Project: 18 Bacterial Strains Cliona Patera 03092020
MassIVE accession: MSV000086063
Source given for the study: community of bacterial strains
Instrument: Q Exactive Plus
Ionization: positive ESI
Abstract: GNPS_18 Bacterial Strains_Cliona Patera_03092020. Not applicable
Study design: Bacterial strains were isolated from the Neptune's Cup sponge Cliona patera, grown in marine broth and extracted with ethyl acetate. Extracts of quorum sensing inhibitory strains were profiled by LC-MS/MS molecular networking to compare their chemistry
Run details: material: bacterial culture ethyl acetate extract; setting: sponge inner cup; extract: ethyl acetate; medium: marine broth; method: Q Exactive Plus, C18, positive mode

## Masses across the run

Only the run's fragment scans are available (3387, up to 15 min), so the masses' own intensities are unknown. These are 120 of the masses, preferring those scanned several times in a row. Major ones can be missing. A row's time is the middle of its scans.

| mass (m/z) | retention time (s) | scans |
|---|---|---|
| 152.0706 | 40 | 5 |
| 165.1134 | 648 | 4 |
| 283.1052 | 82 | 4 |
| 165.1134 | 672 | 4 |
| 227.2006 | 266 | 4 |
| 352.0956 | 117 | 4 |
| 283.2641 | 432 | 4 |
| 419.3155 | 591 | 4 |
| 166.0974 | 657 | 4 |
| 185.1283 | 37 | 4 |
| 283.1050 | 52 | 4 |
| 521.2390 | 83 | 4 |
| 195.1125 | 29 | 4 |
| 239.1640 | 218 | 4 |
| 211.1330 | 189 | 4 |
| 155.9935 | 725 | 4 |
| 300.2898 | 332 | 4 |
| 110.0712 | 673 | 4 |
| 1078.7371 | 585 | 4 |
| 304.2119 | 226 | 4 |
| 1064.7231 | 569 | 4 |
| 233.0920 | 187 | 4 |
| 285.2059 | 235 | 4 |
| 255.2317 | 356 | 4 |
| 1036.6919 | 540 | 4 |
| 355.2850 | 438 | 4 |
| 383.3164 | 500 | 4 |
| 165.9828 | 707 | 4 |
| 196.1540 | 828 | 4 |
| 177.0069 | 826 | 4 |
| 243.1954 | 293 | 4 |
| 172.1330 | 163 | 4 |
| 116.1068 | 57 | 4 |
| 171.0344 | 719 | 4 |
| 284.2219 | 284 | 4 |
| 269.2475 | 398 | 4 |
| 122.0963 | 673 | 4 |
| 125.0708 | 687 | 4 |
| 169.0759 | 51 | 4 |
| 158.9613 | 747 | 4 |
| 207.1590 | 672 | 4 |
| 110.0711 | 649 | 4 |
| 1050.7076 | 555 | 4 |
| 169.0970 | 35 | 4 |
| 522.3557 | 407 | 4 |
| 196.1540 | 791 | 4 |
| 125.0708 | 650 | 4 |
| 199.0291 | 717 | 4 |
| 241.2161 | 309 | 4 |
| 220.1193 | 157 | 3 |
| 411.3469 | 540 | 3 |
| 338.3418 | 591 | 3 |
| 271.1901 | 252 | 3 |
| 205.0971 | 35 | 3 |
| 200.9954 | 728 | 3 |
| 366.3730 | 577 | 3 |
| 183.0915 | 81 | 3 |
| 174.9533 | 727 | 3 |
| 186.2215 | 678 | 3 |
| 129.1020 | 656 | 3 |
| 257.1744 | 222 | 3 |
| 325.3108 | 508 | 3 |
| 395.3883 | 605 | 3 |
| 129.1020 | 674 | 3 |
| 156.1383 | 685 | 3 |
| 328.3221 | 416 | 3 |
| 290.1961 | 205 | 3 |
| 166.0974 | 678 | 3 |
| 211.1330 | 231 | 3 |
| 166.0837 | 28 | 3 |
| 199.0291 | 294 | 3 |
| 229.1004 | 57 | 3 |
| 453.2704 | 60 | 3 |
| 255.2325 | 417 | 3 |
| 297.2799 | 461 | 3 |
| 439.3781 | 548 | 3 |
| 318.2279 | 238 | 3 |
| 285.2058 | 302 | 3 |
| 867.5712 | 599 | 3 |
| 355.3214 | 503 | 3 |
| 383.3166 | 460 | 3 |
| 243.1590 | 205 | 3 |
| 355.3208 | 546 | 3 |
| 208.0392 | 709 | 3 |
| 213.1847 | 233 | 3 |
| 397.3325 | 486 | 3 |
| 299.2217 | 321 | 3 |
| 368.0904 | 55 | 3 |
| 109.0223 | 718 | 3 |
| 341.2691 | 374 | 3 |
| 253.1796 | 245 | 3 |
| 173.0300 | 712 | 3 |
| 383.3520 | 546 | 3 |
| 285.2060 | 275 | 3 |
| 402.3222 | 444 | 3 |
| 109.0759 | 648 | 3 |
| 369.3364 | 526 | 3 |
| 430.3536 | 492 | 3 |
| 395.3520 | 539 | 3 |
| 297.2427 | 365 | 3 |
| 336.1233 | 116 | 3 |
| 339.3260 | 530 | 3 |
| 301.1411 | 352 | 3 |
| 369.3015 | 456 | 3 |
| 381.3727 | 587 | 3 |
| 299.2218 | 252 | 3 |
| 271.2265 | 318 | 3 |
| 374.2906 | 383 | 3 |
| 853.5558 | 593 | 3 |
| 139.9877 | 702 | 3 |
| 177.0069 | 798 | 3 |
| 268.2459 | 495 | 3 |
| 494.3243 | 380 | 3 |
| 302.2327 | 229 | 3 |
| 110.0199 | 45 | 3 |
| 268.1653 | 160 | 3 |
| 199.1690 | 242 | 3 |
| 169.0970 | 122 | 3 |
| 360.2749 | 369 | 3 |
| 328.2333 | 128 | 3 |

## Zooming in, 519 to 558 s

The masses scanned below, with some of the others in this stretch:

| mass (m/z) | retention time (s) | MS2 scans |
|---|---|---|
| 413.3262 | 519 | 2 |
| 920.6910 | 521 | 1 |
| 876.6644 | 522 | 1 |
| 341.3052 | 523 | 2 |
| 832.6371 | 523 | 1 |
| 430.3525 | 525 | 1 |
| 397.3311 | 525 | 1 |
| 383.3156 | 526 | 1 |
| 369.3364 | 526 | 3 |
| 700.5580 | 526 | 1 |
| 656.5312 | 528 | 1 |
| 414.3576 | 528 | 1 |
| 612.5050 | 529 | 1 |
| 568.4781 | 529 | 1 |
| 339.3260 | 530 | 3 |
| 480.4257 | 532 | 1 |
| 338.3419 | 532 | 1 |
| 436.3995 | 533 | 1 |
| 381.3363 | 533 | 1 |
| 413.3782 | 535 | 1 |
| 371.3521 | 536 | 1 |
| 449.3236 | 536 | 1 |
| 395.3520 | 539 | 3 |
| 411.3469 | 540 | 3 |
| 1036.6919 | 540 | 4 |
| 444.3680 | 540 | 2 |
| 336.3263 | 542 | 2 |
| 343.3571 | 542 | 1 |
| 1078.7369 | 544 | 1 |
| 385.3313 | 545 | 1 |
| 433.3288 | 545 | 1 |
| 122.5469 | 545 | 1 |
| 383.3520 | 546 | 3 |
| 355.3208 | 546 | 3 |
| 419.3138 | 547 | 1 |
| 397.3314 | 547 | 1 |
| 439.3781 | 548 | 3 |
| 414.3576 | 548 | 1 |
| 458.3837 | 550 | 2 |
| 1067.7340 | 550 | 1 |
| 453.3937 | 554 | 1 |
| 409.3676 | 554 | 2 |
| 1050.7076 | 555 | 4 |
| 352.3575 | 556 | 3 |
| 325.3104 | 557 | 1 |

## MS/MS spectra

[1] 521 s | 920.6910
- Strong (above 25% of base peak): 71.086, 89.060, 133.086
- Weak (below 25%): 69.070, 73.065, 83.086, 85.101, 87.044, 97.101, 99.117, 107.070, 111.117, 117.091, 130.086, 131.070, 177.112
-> Tentatively CCCCCCCCCCCCCCCCOCCOCCOCCOCCOCCOCCOCCOCCOCCOCCOCCOCCOCCOCCOCCO or a related isomer (C46H94O16, [M+NH4]+). (p = 0.51). Likely class: Organooxygen compounds.
Peaks: 69.070 = C5H9+; 71.086 = C5H11+; 73.065 = C4H9O+; 83.086 = C6H11+; 85.101 = C6H13+; 87.044 = C4H7O2+; 89.060 = C4H9O2+; 97.101 = C7H13+; 117.091 = C6H13O2+; 133.086 = C6H13O3+; 177.112 = C8H17O4+
Structure candidates for C46H94O16 [M+NH4]+, most likely first: CCCCCCCCCCCCCCCCOCCOCCOCCOCCOCCOCCOCCOCCOCCOCCOCCOCCOCCOCCOCCO 37%; none of these 63%

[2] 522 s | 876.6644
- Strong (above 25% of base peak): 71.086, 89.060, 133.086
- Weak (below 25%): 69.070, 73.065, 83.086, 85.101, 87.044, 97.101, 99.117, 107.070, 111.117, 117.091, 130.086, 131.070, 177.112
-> Tentatively CCCCCCCCCCCCCCCCOCCOCCOCCOCCOCCOCCOCCOCCOCCOCCOCCOCCOCCOCCO or a related isomer (C44H90O15, [M+NH4]+). (p = 0.52).
Peaks: 71.086 = C5H11+; 73.065 = C4H9O+; 85.101 = C6H13+; 87.044 = C4H7O2+; 89.060 = C4H9O2+; 97.101 = C7H13+; 117.091 = C6H13O2+; 133.086 = C6H13O3+; 177.112 = C8H17O4+
Structure candidates for C44H90O15 [M+NH4]+, most likely first: CCCCCCCCCCCCCCCCOCCOCCOCCOCCOCCOCCOCCOCCOCCOCCOCCOCCOCCOCCO 43%; none of these 57%

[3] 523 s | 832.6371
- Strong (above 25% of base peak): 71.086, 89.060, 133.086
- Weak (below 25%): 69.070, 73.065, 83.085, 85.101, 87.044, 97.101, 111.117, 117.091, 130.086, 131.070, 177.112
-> Tentatively CCCCCCCCCCCCCCCCOCCOCCOCCOCCOCCOCCOCCOCCOCCOCCOCCOCCOCCO or a related isomer (C42H86O14, [M+NH4]+). (p = 0.57).
Peaks: 71.086 = C5H11+; 73.065 = C4H9O+; 83.085 = C6H11+; 85.101 = C6H13+; 87.044 = C4H7O2+; 89.060 = C4H9O2+; 97.101 = C7H13+; 117.091 = C6H13O2+; 133.086 = C6H13O3+; 177.112 = C8H17O4+

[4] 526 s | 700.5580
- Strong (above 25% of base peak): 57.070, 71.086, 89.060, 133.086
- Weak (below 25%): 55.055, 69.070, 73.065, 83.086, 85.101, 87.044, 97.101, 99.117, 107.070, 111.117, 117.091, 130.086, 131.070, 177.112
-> Tentatively CCCCCCCCCCCCCCCCOCCOCCOCCOCCOCCOCCOCCOCCOCCOCCO or a related isomer (C36H74O11, [M+NH4]+). (p = 0.52).
Peaks: 57.070 = C4H9+; 69.070 = C5H9+; 71.086 = C5H11+; 73.065 = C4H9O+; 83.086 = C6H11+; 85.101 = C6H13+; 87.044 = C4H7O2+; 89.060 = C4H9O2+; 97.101 = C7H13+; 117.091 = C6H13O2+; 133.086 = C6H13O3+; 177.112 = C8H17O4+
Structure candidates for C36H74O11 [M+NH4]+, most likely first: CCCCCCCCCCCCCCCCOCCOCCOCCOCCOCCOCCOCCOCCOCCOCCO 40%; none of these 60%

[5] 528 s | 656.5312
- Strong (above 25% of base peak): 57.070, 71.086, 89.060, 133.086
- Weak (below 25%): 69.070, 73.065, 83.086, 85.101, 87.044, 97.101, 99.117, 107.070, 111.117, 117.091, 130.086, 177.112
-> [M+NH4]+ of C34H70O10; probably CCCCCCCCCCCCCCCCOCCOCCOCCOCCOCCOCCOCCOCCOCCO or a near isomer. (p = 0.71).
Peaks: 57.070 = C4H9+; 69.070 = C5H9+; 71.086 = C5H11+; 73.065 = C4H9O+; 83.086 = C6H11+; 85.101 = C6H13+; 87.044 = C4H7O2+; 97.101 = C7H13+; 117.091 = C6H13O2+

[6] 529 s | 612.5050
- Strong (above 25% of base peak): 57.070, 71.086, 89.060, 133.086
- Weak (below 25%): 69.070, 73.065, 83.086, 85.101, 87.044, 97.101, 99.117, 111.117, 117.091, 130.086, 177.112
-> Tentatively CCCCCCCCCCCCOCCOCCOCCOCCOCCOCCOCCOCCOCCCC or a related isomer (C32H66O9, [M+NH4]+). (p = 0.65).
Peaks: 57.070 = C4H9+; 71.086 = C5H11+; 73.065 = C4H9O+; 85.101 = C6H13+; 87.044 = C4H7O2+; 97.101 = C7H13+; 117.091 = C6H13O2+

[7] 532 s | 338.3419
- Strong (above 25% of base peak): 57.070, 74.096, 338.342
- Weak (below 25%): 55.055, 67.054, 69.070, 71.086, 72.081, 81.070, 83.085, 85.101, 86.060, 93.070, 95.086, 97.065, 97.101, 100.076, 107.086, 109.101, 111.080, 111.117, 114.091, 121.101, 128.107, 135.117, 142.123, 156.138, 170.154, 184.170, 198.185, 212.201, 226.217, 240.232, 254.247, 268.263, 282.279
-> Likely formula C22H43NO ([M+H]+, ion C22H44NO+). (p = 0.83).
Peaks: 55.055 = C4H7+; 57.070 = C4H9+; 67.054 = C5H7+; 69.070 = C5H9+; 71.086 = C5H11+; 74.096 = C4H12N+; 81.070 = C6H9+; 83.085 = C6H11+; 85.101 = C6H13+; 86.060 = C4H8NO+; 93.070 = C7H9+; 95.086 = C7H11+; 97.065 = C6H9O+; 97.101 = C7H13+; 100.076 = C5H10NO+; 109.101 = C8H13+; 111.117 = C8H15+; 121.101 = C9H13+; 142.123 = C8H16NO+ loss of C14H28; 156.138 = C9H18NO+ loss of C13H26; 170.154 = C10H20NO+ loss of C12H24; 184.170 = C11H22NO+ loss of C11H22; 198.185 = C12H24NO+ loss of C10H20; 212.201 = C13H26NO+ loss of C9H18; 282.279 = C18H36NO+ loss of C4H8; 338.342 = C22H44NO+ precursor

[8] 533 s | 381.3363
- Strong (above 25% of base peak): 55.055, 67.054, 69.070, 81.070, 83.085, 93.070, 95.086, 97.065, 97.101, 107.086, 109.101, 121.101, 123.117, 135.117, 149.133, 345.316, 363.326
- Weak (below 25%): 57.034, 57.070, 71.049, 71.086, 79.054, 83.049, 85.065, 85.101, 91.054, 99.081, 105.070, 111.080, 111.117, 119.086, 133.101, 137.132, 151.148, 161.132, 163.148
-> A weak lead: FA 24:1;O2, C24H46O4, [M+H-H2O]+. (p = 0.66).
Peaks: 55.055 = C4H7+; 57.034 = C3H5O+; 57.070 = C4H9+; 67.054 = C5H7+; 69.070 = C5H9+; 71.049 = C4H7O+; 71.086 = C5H11+; 79.054 = C6H7+; 81.070 = C6H9+; 83.049 = C5H7O+; 83.085 = C6H11+; 85.065 = C5H9O+; 85.101 = C6H13+; 91.054 = C7H7+; 93.070 = C7H9+; 95.086 = C7H11+; 97.065 = C6H9O+; 97.101 = C7H13+; 99.081 = C6H11O+; 105.070 = C8H9+; 107.086 = C8H11+; 109.101 = C8H13+; 111.080 = C7H11O+; 111.117 = C8H15+; 119.086 = C9H11+; 121.101 = C9H13+; 123.117 = C9H15+; 133.101 = C10H13+; 135.117 = C10H15+; 137.132 = C10H17+; 149.133 = C11H17+; 151.148 = C11H19+; 161.132 = C12H17+; 163.148 = C12H19+; 345.316 = C24H41O+ loss of 2 H2O; 363.326 = C24H43O2+ loss of H2O

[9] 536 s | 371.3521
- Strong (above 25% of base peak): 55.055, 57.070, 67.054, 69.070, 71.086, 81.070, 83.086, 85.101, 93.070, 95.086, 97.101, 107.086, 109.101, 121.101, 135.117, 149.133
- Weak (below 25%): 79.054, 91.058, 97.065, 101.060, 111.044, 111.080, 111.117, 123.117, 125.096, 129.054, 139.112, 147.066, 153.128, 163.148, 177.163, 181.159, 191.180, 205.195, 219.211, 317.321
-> Likely formula C23H46O3 ([M+H]+, ion C23H47O3+). (p = 0.99).
Peaks: 55.055 = C4H7+; 57.070 = C4H9+; 67.054 = C5H7+; 69.070 = C5H9+; 71.086 = C5H11+; 79.054 = C6H7+; 81.070 = C6H9+; 83.086 = C6H11+; 85.101 = C6H13+; 93.070 = C7H9+; 95.086 = C7H11+; 97.065 = C6H9O+; 97.101 = C7H13+; 101.060 = C5H9O2+; 107.086 = C8H11+; 109.101 = C8H13+; 111.080 = C7H11O+; 111.117 = C8H15+; 121.101 = C9H13+; 123.117 = C9H15+; 125.096 = C8H13O+; 135.117 = C10H15+; 139.112 = C9H15O+; 149.133 = C11H17+; 153.128 = C10H17O+; 163.148 = C12H19+; 177.163 = C13H21+; 181.159 = C12H21O+; 191.180 = C14H23+; 317.321 = C23H41+ loss of 3 H2O
Structure candidates for C23H46O3 [M+H]+, most likely first: methyl 12-hydroxydocosanoate, CCCCCCCCCCC(O)CCCCCCCCCCC(=O)OC 5%; methyl 11-hydroxydocosanoate, CCCCCCCCCCCC(O)CCCCCCCCCC(=O)OC 4%; methyl 10-hydroxydocosanoate, CCCCCCCCCCCCC(O)CCCCCCCCC(=O)OC 4%; methyl 5-hydroxydocosanoate, CCCCCCCCCCCCCCCCCC(O)CCCC(=O)OC 3%; none of these 84%

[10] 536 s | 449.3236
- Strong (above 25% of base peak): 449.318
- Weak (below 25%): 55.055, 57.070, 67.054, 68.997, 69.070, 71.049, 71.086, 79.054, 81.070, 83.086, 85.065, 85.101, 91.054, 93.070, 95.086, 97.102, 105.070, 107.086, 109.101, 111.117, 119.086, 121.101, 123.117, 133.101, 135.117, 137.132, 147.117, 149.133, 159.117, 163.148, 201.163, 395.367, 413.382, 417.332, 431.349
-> Candidate ion formulas, none certain: C25H46NaO5+, score 0.09. Fragments with one fitting formula: 163.148 C12H19+, 159.117 C12H15+, 149.133 C11H17+, 147.117 C11H15+, 137.132 C10H17+, 135.117 C10H15+, 133.101 C10H13+, 123.117 C9H15+, 121.101 C9H13+, 119.086 C9H11+, 111.117 C8H15+, 109.101 C8H13+, 107.086 C8H11+, 105.070 C8H9+, 97.102 C7H13+, 95.086 C7H11+, 93.070 C7H9+, 91.054 C7H7+, 85.101 C6H13+, 85.065 C5H9O+, 83.086 C6H11+, 81.070 C6H9+, 79.054 C6H7+, 71.086 C5H11+, 71.049 C4H7O+, 69.070 C5H9+, 67.054 C5H7+, 57.070 C4H9+, 55.055 C4H7+.

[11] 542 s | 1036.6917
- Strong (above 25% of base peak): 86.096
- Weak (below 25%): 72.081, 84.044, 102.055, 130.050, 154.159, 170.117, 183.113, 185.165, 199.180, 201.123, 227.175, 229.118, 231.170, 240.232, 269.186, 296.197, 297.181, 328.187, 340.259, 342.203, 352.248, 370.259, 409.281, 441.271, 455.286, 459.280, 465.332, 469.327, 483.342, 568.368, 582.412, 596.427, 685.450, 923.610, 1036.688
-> Likely formula C53H93N7O13 ([M+H]+, ion C53H94N7O13+). (p = 0.98). Likely class: Peptidomimetics.
Peaks: 72.081 = C4H10N+; 84.044 = C4H6NO+; 86.096 = C5H12N+; 102.055 = C4H8NO2+; 130.050 = C5H8NO3+; 154.159 = C10H20N+; 170.117 = C9H16NO2+; 183.113 = C9H15N2O2+; 199.180 = C11H23N2O+; 201.123 = C9H17N2O3+; 227.175 = C12H23N2O2+; 229.118 = C10H17N2O4+; 231.170 = C11H23N2O3+; 269.186 = C14H25N2O3+; 465.332 = C26H45N2O5+; 483.342 = C26H47N2O6+; 1036.688 = C53H94N7O13+ precursor

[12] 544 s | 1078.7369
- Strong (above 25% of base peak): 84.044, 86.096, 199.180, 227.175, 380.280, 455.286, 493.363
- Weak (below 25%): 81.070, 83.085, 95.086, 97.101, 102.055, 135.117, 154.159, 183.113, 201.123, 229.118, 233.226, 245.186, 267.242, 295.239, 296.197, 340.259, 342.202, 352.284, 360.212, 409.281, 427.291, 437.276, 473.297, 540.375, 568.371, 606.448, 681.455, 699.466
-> Tentatively pumilacidin C, CCC(C)C1NC(=O)C(CC(C)C)NC(=O)C(CC(=O)O)NC(=O)C(CC(C)C)NC(=O)C(CC(C)C)NC(=O)C(CC(C)C)NC(=O)C(CCC(=O)O)NC(=O)CC(CCCCCCCCCCCC(C)C)OC1=O or a related isomer (C56H99N7O13, [M+H]+). (p = 0.51). Likely class: Peptidomimetics.
Peaks: 84.044 = C4H6NO+; 86.096 = C5H12N+; 199.180 = C11H23N2O+; 201.123 = C9H17N2O3+; 227.175 = C12H23N2O2+; 229.118 = C10H17N2O4+; 245.186 = C12H25N2O3+; 340.259 = C18H34N3O3+; 352.284 = C21H38NO3+
Structure candidates for C56H99N7O13 [M+H]+, most likely first: pumilacidin C, CCC(C)C1NC(=O)C(CC(C)C)NC(=O)C(CC(=O)O)NC(=O)C(CC(C)C)NC(=O)C(CC(C)C)NC(=O)C(CC(C)C)NC(=O)C(CCC(=O)O)NC(=O)CC(CCCCCCCCCCCC(C)C)OC1=O 15%; none of these 85%

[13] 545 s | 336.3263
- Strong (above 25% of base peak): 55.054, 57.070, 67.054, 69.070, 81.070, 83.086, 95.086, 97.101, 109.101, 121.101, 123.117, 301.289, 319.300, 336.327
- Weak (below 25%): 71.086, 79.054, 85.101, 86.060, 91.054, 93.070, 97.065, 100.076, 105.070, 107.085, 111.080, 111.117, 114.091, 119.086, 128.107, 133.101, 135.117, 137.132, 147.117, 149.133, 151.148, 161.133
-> A weak lead: FA 22:2 amide, C22H41NO, [M+H]+. (p = 0.92).
Peaks: 55.054 = C4H7+; 57.070 = C4H9+; 67.054 = C5H7+; 69.070 = C5H9+; 71.086 = C5H11+; 79.054 = C6H7+; 81.070 = C6H9+; 83.086 = C6H11+; 85.101 = C6H13+; 86.060 = C4H8NO+; 91.054 = C7H7+; 93.070 = C7H9+; 95.086 = C7H11+; 97.065 = C6H9O+; 97.101 = C7H13+; 100.076 = C5H10NO+; 105.070 = C8H9+; 107.085 = C8H11+; 109.101 = C8H13+; 111.080 = C7H11O+; 111.117 = C8H15+; 114.091 = C6H12NO+; 119.086 = C9H11+; 121.101 = C9H13+; 123.117 = C9H15+; 128.107 = C7H14NO+; 133.101 = C10H13+; 135.117 = C10H15+; 137.132 = C10H17+ loss of C12H25NO; 147.117 = C11H15+; 149.133 = C11H17+ loss of C11H25NO; 151.148 = C11H19+ loss of C11H23NO; 161.133 = C12H17+; 301.289 = C22H37+ loss of H2O + NH3; 319.300 = C22H39O+ loss of NH3; 336.327 = C22H42NO+ precursor

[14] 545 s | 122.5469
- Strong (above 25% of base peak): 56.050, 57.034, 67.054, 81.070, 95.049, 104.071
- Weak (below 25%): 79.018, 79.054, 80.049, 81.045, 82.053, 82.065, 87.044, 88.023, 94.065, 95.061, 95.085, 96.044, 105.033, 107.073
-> Not annotated.

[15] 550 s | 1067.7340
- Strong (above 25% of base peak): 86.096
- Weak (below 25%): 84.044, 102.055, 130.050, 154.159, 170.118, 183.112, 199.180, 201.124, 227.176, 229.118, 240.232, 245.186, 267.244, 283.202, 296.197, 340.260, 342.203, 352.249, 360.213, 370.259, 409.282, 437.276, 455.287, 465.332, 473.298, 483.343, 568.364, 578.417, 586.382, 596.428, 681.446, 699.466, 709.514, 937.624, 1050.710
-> Likely formula C54H95N7O13 ([M+NH4]+, ion C54H99N8O13+). (p = 0.92).
Peaks: 84.044 = C4H6NO+; 86.096 = C5H12N+; 102.055 = C4H8NO2+; 130.050 = C5H8NO3+; 154.159 = C10H20N+; 183.112 = C9H15N2O2+; 199.180 = C11H23N2O+; 201.124 = C9H17N2O3+; 227.176 = C12H23N2O2+; 229.118 = C10H17N2O4+; 245.186 = C12H25N2O3+; 283.202 = C15H27N2O3+; 296.197 = C15H26N3O3+; 1050.710 = C54H96N7O13+ loss of NH3
Structure candidates for C54H95N7O13 [M+NH4]+, most likely first: Surfactin D, CC(C)CCCCCCCCCCC1CC(=O)NC(CCC(=O)O)C(=O)NC(CC(C)C)C(=O)NC(CC(C)C)C(=O)NC(C(C)C)C(=O)NC(CC(=O)O)C(=O)NC(CC(C)C)C(=O)NC(CC(C)C)C(=O)O1 10%; none of these 90%

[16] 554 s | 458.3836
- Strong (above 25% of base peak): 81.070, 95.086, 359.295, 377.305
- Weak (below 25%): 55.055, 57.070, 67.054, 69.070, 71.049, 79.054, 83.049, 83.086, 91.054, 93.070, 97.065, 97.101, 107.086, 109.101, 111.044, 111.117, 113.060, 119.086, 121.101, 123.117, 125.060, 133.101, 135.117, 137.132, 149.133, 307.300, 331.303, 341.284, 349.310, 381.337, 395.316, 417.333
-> Tentative composition C26H52NO5+. This scan alone may not settle the call. (p = 0.89).
Peaks: 55.055 = C4H7+; 57.070 = C4H9+; 67.054 = C5H7+; 69.070 = C5H9+; 71.049 = C4H7O+; 79.054 = C6H7+; 81.070 = C6H9+; 83.049 = C5H7O+; 83.086 = C6H11+; 91.054 = C7H7+; 93.070 = C7H9+; 95.086 = C7H11+; 97.065 = C6H9O+; 97.101 = C7H13+; 107.086 = C8H11+; 109.101 = C8H13+; 111.044 = C6H7O2+; 111.117 = C8H15+; 113.060 = C6H9O2+; 119.086 = C9H11+; 121.101 = C9H13+; 123.117 = C9H15+; 125.060 = C7H9O2+; 133.101 = C10H13+; 135.117 = C10H15+; 137.132 = C10H17+; 149.133 = C11H17+; 307.300 = C21H39O+ loss of C5H13NO4; 341.284 = C24H37O+; 349.310 = C23H41O2+; 359.295 = C24H39O2+; 377.305 = C24H41O3+; 381.337 = C24H45O3+ loss of C2H7NO2; 395.316 = C24H43O4+

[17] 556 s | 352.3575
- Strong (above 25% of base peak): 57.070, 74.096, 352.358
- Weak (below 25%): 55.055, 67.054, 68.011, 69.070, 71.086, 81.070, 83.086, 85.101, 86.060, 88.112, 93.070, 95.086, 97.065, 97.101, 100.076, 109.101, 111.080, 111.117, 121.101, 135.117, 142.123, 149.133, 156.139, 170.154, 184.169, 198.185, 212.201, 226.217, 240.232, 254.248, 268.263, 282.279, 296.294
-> Likely formula C23H45NO ([M+H]+, ion C23H46NO+). (p = 0.87).
Peaks: 55.055 = C4H7+; 57.070 = C4H9+; 69.070 = C5H9+; 71.086 = C5H11+; 74.096 = C4H12N+; 81.070 = C6H9+; 83.086 = C6H11+; 85.101 = C6H13+; 86.060 = C4H8NO+; 88.112 = C5H14N+; 95.086 = C7H11+; 97.065 = C6H9O+; 97.101 = C7H13+; 100.076 = C5H10NO+; 111.117 = C8H15+; 142.123 = C8H16NO+; 156.139 = C9H18NO+ loss of C14H28; 170.154 = C10H20NO+ loss of C13H26; 184.169 = C11H22NO+ loss of C12H24; 198.185 = C12H24NO+ loss of C11H22; 212.201 = C13H26NO+ loss of C10H20; 226.217 = C14H28NO+ loss of C9H18; 240.232 = C15H30NO+ loss of C8H16; 254.248 = C16H32NO+ loss of C7H14; 268.263 = C17H34NO+ loss of C6H12; 282.279 = C18H36NO+ loss of C5H10; 296.294 = C19H38NO+ loss of C4H8; 352.358 = C23H46NO+ precursor
Structure candidates for C23H45NO [M+H]+, most likely first: CCCCCCCCC=CCCCCCCCCC(=O)NCCCC (in silico) 8%; none of these 92%

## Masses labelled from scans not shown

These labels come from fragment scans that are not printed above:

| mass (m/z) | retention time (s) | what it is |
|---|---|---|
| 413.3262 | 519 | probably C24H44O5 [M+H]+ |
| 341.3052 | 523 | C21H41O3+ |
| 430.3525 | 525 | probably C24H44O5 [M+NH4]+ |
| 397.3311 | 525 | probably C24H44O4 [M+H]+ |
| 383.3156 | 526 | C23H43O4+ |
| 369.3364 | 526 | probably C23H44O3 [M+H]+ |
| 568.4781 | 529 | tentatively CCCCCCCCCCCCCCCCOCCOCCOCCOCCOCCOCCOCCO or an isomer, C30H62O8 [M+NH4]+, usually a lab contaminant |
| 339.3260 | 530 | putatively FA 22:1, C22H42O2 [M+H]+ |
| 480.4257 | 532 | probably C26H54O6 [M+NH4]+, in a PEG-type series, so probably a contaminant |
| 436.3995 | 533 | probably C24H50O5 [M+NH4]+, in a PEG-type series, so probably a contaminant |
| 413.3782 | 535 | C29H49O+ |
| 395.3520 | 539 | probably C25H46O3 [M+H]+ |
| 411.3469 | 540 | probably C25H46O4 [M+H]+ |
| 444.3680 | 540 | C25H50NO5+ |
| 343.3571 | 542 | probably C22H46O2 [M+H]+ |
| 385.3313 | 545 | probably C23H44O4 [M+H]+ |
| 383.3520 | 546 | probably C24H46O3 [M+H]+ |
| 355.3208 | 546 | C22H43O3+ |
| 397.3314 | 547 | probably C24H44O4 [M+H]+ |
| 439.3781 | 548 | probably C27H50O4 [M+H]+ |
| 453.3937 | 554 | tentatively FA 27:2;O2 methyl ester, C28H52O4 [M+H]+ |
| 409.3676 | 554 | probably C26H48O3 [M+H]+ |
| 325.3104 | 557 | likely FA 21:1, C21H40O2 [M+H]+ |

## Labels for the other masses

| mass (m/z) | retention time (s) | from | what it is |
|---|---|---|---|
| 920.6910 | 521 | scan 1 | tentatively CCCCCCCCCCCCCCCCOCCOCCOCCOCCOCCOCCOCCOCCOCCOCCOCCOCCOCCOCCOCCO or an isomer, C46H94O16 [M+NH4]+, usually a lab contaminant |
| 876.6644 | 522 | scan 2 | tentatively CCCCCCCCCCCCCCCCOCCOCCOCCOCCOCCOCCOCCOCCOCCOCCOCCOCCOCCOCCO or an isomer, C44H90O15 [M+NH4]+, usually a lab contaminant |
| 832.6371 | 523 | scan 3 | tentatively CCCCCCCCCCCCCCCCOCCOCCOCCOCCOCCOCCOCCOCCOCCOCCOCCOCCOCCO or an isomer, C42H86O14 [M+NH4]+, usually a lab contaminant |
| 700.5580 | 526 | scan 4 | tentatively CCCCCCCCCCCCCCCCOCCOCCOCCOCCOCCOCCOCCOCCOCCOCCO or an isomer, C36H74O11 [M+NH4]+, usually a lab contaminant |
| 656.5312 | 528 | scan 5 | likely CCCCCCCCCCCCCCCCOCCOCCOCCOCCOCCOCCOCCOCCOCCO or an isomer, C34H70O10 [M+NH4]+, usually a lab contaminant |
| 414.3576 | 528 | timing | probably [M+NH4]+ of the molecule that gives 397.3311 (C24H44O4) |
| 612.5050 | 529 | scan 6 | tentatively CCCCCCCCCCCCOCCOCCOCCOCCOCCOCCOCCOCCOCCCC or an isomer, C32H66O9 [M+NH4]+, usually a lab contaminant |
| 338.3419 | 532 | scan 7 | probably C22H43NO [M+H]+ |
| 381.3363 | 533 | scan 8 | tentatively FA 24:1;O2, C24H46O4 [M+H-H2O]+ |
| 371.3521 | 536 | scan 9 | probably C23H46O3 [M+H]+ |
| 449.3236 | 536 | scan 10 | no label |
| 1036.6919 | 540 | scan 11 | probably C53H93N7O13 [M+H]+ |
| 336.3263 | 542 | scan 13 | tentatively FA 22:2 amide, C22H41NO [M+H]+, usually a lab contaminant |
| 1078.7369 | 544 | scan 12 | tentatively pumilacidin C or an isomer, C56H99N7O13 [M+H]+ |
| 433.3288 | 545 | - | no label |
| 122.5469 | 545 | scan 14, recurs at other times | no label (perhaps background, or a peak's tail) |
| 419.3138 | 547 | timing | probably [M+Na]+ of the molecule that gives 397.3314 (C24H44O4) |
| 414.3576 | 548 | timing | probably [M+NH4]+ of the molecule that gives 397.3314 (C24H44O4) |
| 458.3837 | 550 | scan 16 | tentatively C26H52NO5+ |
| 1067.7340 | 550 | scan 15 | probably C54H95N7O13 [M+NH4]+ |
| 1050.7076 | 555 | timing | probably [M+H]+ of the molecule that gives 1067.7340 (C54H95N7O13) |
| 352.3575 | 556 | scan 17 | probably C23H45NO [M+H]+ |

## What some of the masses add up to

- At 525 s, 2 masses probably come from one molecule, C24H44O4: 397.3311 [M+H]+ and 414.3576 [M+NH4]+.
- At 547 s, 3 masses probably come from one molecule, C24H44O4: 397.3314 [M+H]+, 419.3138 [M+Na]+ and 414.3576 [M+NH4]+.
- At 550 s, 2 masses probably come from one molecule, C54H95N7O13: 1067.7340 [M+NH4]+ and 1050.7076 [M+H]+.